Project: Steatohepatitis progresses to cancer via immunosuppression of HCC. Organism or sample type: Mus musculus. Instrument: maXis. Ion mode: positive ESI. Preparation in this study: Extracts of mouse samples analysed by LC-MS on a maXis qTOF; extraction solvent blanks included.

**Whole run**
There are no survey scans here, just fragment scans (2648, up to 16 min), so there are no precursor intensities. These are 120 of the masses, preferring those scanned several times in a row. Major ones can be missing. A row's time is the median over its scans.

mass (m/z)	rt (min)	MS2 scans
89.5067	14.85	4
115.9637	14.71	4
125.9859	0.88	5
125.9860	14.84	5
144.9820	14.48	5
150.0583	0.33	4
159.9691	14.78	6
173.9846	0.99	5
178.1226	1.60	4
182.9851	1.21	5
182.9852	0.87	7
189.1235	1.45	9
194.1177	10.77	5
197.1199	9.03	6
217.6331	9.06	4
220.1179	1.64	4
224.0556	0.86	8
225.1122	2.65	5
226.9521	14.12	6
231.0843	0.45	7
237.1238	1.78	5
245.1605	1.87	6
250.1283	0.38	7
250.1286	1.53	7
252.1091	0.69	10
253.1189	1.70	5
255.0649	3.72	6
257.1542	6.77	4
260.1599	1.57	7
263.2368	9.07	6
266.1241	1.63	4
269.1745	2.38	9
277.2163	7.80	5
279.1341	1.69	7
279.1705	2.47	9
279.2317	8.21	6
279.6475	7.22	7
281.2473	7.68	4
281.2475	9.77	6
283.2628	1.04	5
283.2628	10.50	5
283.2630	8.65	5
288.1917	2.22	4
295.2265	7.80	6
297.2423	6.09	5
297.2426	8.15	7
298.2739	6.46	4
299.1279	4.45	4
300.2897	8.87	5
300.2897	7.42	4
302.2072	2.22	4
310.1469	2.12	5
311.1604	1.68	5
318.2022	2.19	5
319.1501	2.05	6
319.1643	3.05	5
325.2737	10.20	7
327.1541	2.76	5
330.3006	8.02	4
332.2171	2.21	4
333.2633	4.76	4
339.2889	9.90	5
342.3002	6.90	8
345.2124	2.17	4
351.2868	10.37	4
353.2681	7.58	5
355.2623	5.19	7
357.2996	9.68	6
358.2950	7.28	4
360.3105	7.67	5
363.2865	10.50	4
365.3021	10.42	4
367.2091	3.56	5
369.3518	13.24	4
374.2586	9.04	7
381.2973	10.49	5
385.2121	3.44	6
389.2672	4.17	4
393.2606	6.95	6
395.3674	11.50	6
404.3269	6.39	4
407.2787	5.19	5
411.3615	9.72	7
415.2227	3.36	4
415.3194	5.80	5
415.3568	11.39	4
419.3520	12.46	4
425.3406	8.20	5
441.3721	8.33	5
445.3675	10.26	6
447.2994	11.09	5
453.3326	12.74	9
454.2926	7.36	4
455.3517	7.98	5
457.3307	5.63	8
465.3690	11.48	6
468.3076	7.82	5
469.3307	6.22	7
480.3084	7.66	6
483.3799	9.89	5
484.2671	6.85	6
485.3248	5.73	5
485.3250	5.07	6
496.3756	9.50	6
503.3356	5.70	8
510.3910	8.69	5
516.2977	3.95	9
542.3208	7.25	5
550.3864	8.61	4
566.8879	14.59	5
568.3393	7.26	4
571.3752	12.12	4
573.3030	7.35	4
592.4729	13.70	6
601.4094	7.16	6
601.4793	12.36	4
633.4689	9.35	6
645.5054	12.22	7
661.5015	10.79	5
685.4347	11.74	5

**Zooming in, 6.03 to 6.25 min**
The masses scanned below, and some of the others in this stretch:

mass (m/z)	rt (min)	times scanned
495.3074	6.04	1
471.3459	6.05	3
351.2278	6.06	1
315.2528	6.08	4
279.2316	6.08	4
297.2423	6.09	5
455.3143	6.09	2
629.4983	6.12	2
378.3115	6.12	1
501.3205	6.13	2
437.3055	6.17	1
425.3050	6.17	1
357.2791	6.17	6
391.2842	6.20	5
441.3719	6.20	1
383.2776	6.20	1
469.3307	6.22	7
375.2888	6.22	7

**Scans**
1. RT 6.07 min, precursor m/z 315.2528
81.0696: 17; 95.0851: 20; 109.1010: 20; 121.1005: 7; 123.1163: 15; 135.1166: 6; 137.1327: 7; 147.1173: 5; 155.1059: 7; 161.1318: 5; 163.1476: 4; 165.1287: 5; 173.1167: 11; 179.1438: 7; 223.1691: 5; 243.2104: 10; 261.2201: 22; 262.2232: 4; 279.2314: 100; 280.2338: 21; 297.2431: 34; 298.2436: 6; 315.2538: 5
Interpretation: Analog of FA 18:2;O; mass difference +18.0106, +H2O. 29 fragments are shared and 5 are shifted. Ion formula C18H35O4+. The scaffold is a hypothesis.
Peak formulas, by exact mass:
81.0696: C6H9+
95.0851: C7H11+
109.1010: C8H13+
121.1005: C9H13+
123.1163: C9H15+
135.1166: C10H15+
137.1327: C10H17+
147.1173: C11H15+
161.1318: C12H17+
163.1476: C12H19+
243.2104: C18H27+
261.2201: C18H29O+ (loss of 3 H2O)
279.2314: C18H31O2+ (loss of 2 H2O)
297.2431: C18H33O3+ (loss of H2O)
315.2538: precursor

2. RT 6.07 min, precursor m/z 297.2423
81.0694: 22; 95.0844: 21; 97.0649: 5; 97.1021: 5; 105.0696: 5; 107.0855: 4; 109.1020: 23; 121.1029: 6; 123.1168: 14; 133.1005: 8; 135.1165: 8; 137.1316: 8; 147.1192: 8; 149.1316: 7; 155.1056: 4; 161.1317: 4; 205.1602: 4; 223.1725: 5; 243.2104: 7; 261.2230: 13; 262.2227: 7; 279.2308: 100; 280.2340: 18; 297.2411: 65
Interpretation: Ion formula C18H33O3+; adduct and structure open.
Peak formulas, by exact mass:
81.0694: C6H9+
95.0844: C7H11+
97.0649: C6H9O+
105.0696: C8H9+
107.0855: C8H11+
109.1020: C8H13+
123.1168: C9H15+
133.1005: C10H13+
135.1165: C10H15+
137.1316: C10H17+
149.1316: C11H17+
155.1056: C9H15O2+
161.1317: C12H17+
243.2104: C18H27+ (loss of 3 H2O)
279.2308: C18H31O2+ (loss of H2O)
297.2411: precursor

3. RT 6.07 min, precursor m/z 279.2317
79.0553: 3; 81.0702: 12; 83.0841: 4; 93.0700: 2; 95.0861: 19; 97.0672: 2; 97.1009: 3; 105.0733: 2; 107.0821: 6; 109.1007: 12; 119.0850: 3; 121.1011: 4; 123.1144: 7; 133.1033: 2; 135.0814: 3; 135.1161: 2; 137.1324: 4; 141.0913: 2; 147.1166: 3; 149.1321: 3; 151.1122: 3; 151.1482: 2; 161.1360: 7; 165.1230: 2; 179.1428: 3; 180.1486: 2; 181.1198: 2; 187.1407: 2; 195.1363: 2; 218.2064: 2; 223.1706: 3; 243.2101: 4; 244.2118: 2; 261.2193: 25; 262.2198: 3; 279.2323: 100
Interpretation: Ion formula C18H31O2+; adduct and structure open.
Peak formulas, by exact mass:
81.0702: C6H9+
93.0700: C7H9+
95.0861: C7H11+
97.1009: C7H13+
109.1007: C8H13+
119.0850: C9H11+
121.1011: C9H13+
135.1161: C10H15+
137.1324: C10H17+
141.0913: C8H13O2+
147.1166: C11H15+
149.1321: C11H17+
151.1122: C10H15O+
151.1482: C11H19+
179.1428: C12H19O+
243.2101: C18H27+ (loss of 2 H2O)
279.2323: precursor

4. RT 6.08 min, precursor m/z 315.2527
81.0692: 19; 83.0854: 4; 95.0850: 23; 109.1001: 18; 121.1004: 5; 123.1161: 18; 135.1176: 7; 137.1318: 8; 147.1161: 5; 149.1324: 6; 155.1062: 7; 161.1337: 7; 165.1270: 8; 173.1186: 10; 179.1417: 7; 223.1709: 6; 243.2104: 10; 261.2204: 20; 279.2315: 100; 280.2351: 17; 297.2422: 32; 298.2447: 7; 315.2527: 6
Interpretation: Ion formula C18H35O4+; adduct and structure open.
Peak formulas, by exact mass:
81.0692: C6H9+
83.0854: C6H11+
95.0850: C7H11+
109.1001: C8H13+
121.1004: C9H13+
123.1161: C9H15+
137.1318: C10H17+
147.1161: C11H15+
149.1324: C11H17+
155.1062: C9H15O2+
165.1270: C11H17O+
243.2104: C18H27+
261.2204: C18H29O+ (loss of 3 H2O)
279.2315: C18H31O2+ (loss of 2 H2O)
297.2422: C18H33O3+ (loss of H2O)
315.2527: precursor

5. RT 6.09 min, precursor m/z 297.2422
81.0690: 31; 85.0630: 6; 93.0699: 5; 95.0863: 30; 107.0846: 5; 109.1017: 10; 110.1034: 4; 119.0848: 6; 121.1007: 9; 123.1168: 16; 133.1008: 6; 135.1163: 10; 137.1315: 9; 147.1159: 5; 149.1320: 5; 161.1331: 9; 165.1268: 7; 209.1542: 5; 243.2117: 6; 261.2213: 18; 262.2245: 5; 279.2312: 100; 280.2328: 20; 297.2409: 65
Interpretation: Ion formula C18H33O3+; adduct and structure open.
Peak formulas, by exact mass:
81.0690: C6H9+
93.0699: C7H9+
95.0863: C7H11+
107.0846: C8H11+
109.1017: C8H13+
119.0848: C9H11+
121.1007: C9H13+
123.1168: C9H15+
133.1008: C10H13+
135.1163: C10H15+
137.1315: C10H17+
147.1159: C11H15+
149.1320: C11H17+
161.1331: C12H17+
165.1268: C11H17O+
209.1542: C13H21O2+ (loss of C5H12O)
261.2213: C18H29O+ (loss of 2 H2O)
279.2312: C18H31O2+ (loss of H2O)
297.2409: precursor

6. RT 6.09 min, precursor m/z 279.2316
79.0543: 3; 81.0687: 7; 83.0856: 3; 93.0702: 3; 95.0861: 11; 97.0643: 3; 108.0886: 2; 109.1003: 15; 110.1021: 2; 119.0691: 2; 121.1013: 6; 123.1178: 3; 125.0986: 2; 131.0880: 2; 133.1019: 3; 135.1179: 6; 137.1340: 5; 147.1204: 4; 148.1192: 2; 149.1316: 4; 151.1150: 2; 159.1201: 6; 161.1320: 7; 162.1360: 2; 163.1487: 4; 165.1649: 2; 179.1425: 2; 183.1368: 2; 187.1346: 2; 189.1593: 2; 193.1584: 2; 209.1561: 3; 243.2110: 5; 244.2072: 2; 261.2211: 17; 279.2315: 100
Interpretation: Ion formula C18H31O2+; adduct and structure open.
Peak formulas, by exact mass:
79.0543: C6H7+
83.0856: C6H11+
93.0702: C7H9+
95.0861: C7H11+
97.0643: C6H9O+
109.1003: C8H13+
121.1013: C9H13+
133.1019: C10H13+
149.1316: C11H17+
161.1320: C12H17+
163.1487: C12H19+
179.1425: C12H19O+
183.1368: C11H19O2+ (loss of C7H12)
193.1584: C13H21O+ (loss of C5H10O)
243.2110: C18H27+ (loss of 2 H2O)
261.2211: C18H29O+ (loss of H2O)
279.2315: precursor

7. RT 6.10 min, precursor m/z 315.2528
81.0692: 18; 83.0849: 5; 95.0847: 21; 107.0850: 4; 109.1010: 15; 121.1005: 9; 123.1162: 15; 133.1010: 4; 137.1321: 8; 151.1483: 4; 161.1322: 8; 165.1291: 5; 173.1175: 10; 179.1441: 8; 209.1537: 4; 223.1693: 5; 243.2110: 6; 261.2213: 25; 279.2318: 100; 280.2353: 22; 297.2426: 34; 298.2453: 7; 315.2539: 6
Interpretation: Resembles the [M+H]+ spectrum of FA 18:2;O (m/z 297.2424); the precursor differs by +H2O. (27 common, 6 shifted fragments) That gives C18H35O4+. The scaffold is a hypothesis.
Peak formulas, by exact mass:
81.0692: C6H9+
83.0849: C6H11+
95.0847: C7H11+
107.0850: C8H11+
109.1010: C8H13+
121.1005: C9H13+
123.1162: C9H15+
133.1010: C10H13+
137.1321: C10H17+
151.1483: C11H19+
161.1322: C12H17+
243.2110: C18H27+
261.2213: C18H29O+ (loss of 3 H2O)
279.2318: C18H31O2+ (loss of 2 H2O)
297.2426: C18H33O3+ (loss of H2O)
315.2539: precursor

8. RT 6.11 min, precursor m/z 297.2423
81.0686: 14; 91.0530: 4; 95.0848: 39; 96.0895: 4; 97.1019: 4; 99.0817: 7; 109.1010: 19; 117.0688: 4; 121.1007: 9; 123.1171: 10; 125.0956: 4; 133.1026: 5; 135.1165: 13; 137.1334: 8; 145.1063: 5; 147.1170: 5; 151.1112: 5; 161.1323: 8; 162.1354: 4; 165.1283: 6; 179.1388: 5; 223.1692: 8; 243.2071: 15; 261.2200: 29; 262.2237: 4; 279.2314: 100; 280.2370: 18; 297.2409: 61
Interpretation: Ion formula C18H33O3+; adduct and structure open.
Peak formulas, by exact mass:
95.0848: C7H11+
97.1019: C7H13+
109.1010: C8H13+
117.0688: C9H9+
121.1007: C9H13+
123.1171: C9H15+
125.0956: C8H13O+
135.1165: C10H15+
147.1170: C11H15+
151.1112: C10H15O+
161.1323: C12H17+
223.1692: C14H23O2+ (loss of C4H10O)
261.2200: C18H29O+ (loss of 2 H2O)
279.2314: C18H31O2+ (loss of H2O)
297.2409: precursor

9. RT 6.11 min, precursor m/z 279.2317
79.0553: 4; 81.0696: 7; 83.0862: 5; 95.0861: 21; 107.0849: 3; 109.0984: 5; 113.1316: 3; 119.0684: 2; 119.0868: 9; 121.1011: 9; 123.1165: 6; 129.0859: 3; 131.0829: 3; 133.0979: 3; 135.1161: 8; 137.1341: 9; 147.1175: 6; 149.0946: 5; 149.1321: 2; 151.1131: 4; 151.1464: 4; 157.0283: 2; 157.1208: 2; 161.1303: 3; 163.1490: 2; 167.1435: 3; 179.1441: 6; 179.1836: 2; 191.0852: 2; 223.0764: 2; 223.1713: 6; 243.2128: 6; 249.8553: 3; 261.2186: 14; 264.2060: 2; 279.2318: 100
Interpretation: Ion formula C18H31O2+; adduct and structure open.

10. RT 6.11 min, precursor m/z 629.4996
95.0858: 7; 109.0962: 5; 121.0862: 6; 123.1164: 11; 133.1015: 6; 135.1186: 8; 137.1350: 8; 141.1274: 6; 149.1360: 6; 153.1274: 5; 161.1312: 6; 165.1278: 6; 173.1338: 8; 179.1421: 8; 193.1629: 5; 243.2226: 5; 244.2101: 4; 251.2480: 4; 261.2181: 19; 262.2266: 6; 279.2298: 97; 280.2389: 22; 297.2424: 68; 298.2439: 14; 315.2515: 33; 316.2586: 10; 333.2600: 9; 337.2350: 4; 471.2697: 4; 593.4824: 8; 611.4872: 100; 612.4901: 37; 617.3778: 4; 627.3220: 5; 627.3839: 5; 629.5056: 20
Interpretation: Best ion formula, uncertain: C36H69O8+. This spectrum alone may not be enough to confirm it.
Peak formulas, by exact mass:
95.0858: C7H11+
121.0862: C5H13O3+
123.1164: C9H15+
133.1015: C10H13+
141.1274: C9H17O+
153.1274: C10H17O+
161.1312: C12H17+
165.1278: C11H17O+
179.1421: C12H19O+
297.2424: C18H33O3+
315.2515: C18H35O4+
611.4872: C36H67O7+ (loss of H2O)

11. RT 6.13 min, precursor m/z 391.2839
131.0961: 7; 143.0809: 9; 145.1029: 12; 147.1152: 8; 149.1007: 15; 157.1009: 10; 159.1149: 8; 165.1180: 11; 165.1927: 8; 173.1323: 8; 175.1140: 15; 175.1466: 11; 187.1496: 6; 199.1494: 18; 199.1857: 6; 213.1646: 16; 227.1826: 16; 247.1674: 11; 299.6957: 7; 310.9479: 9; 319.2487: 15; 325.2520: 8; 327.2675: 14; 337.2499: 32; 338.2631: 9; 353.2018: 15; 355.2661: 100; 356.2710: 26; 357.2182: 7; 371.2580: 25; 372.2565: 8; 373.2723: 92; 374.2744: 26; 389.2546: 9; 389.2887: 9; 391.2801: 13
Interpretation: Ion formula C24H39O4+; adduct and structure open. A better scan would help confirm this.

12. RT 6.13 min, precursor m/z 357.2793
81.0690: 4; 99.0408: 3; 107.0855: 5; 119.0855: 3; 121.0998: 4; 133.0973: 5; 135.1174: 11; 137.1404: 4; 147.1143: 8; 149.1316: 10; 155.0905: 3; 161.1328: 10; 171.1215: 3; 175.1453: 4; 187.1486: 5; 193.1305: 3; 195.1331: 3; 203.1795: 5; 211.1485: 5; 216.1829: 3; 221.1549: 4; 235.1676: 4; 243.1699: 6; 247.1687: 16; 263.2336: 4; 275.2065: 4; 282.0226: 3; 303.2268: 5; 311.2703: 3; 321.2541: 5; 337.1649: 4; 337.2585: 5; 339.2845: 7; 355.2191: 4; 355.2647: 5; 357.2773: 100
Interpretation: Ion formula C24H37O2+; adduct and structure open.

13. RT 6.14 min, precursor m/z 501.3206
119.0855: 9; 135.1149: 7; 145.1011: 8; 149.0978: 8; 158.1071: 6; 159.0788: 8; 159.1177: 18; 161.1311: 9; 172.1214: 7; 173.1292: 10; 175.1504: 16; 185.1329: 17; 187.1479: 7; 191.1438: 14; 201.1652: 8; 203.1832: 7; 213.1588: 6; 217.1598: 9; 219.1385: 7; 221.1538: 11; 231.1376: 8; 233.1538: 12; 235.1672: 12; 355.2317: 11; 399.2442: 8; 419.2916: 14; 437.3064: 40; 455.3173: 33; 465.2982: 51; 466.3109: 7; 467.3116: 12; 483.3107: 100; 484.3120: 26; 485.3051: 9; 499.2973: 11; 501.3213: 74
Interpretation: Ion formula C30H45O6+; adduct and structure open. A better scan would help confirm this.

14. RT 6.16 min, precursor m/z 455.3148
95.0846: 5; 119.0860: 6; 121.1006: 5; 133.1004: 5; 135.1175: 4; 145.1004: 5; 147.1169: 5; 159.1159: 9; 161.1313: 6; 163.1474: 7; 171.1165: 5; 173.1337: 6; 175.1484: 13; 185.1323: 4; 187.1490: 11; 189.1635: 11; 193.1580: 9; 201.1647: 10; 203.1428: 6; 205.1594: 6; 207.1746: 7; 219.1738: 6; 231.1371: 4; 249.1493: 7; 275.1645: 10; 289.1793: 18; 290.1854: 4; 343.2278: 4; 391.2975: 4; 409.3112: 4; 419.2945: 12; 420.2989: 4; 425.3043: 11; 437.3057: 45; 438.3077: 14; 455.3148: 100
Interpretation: Ion formula C29H43O4+; adduct and structure open.
Peak formulas, by exact mass:
95.0846: C7H11+
119.0860: C9H11+
121.1006: C9H13+
133.1004: C10H13+
135.1175: C10H15+
145.1004: C11H13+
147.1169: C11H15+
159.1159: C12H15+
161.1313: C12H17+
163.1474: C12H19+
171.1165: C13H15+
175.1484: C13H19+
185.1323: C14H17+
189.1635: C14H21+
193.1580: C13H21O+
203.1428: C14H19O+
207.1746: C14H23O+
219.1738: C15H23O+
231.1371: C15H19O2+
275.1645: C17H23O3+
289.1793: C18H25O3+
391.2975: C28H39O+ (loss of CH2O2 + H2O)
419.2945: C29H39O2+ (loss of 2 H2O)
425.3043: C28H41O3+ (loss of CH2O)
437.3057: C29H41O3+ (loss of H2O)
455.3148: precursor

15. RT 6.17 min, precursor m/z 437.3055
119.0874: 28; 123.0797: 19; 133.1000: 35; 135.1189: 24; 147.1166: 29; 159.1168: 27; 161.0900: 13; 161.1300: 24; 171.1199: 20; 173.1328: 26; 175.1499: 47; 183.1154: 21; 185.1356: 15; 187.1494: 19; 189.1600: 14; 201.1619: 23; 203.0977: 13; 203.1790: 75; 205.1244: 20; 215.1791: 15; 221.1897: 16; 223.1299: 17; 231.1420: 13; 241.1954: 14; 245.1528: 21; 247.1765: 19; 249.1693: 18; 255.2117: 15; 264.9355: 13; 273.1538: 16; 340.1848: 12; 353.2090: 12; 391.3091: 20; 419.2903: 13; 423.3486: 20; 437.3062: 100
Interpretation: Best ion formula, uncertain: C29H41O3+.

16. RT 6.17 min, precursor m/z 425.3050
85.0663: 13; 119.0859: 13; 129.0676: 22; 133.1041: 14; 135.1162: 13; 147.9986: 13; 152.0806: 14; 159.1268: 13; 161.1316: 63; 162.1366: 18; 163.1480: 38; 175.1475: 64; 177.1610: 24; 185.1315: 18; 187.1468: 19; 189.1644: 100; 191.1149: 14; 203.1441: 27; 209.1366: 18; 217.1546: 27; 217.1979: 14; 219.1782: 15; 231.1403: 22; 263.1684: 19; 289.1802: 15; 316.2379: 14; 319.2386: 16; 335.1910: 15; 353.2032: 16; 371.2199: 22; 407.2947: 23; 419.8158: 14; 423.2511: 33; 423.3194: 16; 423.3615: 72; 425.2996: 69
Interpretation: Mass differences fit H2O to 407.2947. Small ions: 163.1480 C12H19+, 161.1316 C12H17+, 135.1162 C10H15+, 119.0859 C9H11+. Formula: undetermined. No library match.

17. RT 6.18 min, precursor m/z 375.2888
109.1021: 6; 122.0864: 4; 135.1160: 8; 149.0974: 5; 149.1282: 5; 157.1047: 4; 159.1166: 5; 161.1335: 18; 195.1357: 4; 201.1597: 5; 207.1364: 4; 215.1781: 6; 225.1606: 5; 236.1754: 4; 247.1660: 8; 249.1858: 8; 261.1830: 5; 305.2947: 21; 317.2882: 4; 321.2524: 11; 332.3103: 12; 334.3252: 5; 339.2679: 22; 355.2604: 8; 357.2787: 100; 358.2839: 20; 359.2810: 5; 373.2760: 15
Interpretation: Ion formula C24H39O3+; adduct and structure open. Class: Steroids and steroid derivatives.
Peak formulas, by exact mass:
135.1160: C10H15+
159.1166: C12H15+
215.1781: C16H23+
339.2679: C24H35O+ (loss of 2 H2O)
357.2787: C24H37O2+ (loss of H2O)

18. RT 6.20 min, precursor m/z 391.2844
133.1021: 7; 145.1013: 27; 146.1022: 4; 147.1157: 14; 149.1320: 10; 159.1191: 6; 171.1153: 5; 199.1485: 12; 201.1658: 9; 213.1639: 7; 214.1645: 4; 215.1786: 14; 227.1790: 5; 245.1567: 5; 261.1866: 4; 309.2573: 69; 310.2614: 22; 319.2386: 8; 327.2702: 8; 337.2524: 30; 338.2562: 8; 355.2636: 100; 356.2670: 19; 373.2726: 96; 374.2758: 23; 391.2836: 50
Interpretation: C24H38O4, [M+H]+: 12-Ketolithocholic acid or an isomer (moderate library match). CC(CCC(=O)O)C1CCC2C3CCC4CC(O)CCC4(C)C3CC(=O)C12C. Class: Steroids and steroid derivatives.
Peak formulas, by exact mass:
145.1013: C11H13+
149.1320: C11H17+
199.1485: C15H19+
213.1639: C16H21+
215.1786: C16H23+
227.1790: C17H23+
309.2573: C23H33+
337.2524: C24H33O+ (loss of 3 H2O)
355.2636: C24H35O2+ (loss of 2 H2O)
373.2726: C24H37O3+ (loss of H2O)
391.2836: precursor

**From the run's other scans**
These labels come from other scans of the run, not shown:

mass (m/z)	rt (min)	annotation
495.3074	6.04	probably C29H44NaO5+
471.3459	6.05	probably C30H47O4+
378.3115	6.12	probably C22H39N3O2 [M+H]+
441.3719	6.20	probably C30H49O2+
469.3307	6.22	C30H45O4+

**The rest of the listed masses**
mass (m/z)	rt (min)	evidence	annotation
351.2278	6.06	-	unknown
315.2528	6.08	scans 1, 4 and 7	C18H35O4+
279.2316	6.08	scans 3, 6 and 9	C18H31O2+
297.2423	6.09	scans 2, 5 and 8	C18H33O3+
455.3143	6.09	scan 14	C29H43O4+
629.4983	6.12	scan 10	tentatively C36H69O8+
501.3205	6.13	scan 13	probably C30H45O6+
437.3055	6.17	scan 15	tentatively C29H41O3+
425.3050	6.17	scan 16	unknown
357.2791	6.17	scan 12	probably C24H37O2+
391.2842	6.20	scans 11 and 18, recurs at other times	tentatively 12-Ketolithocholic acid or an isomer, C24H38O4 [M+H]+ (perhaps background, or a peak's tail)
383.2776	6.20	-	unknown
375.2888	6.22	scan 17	C24H39O3+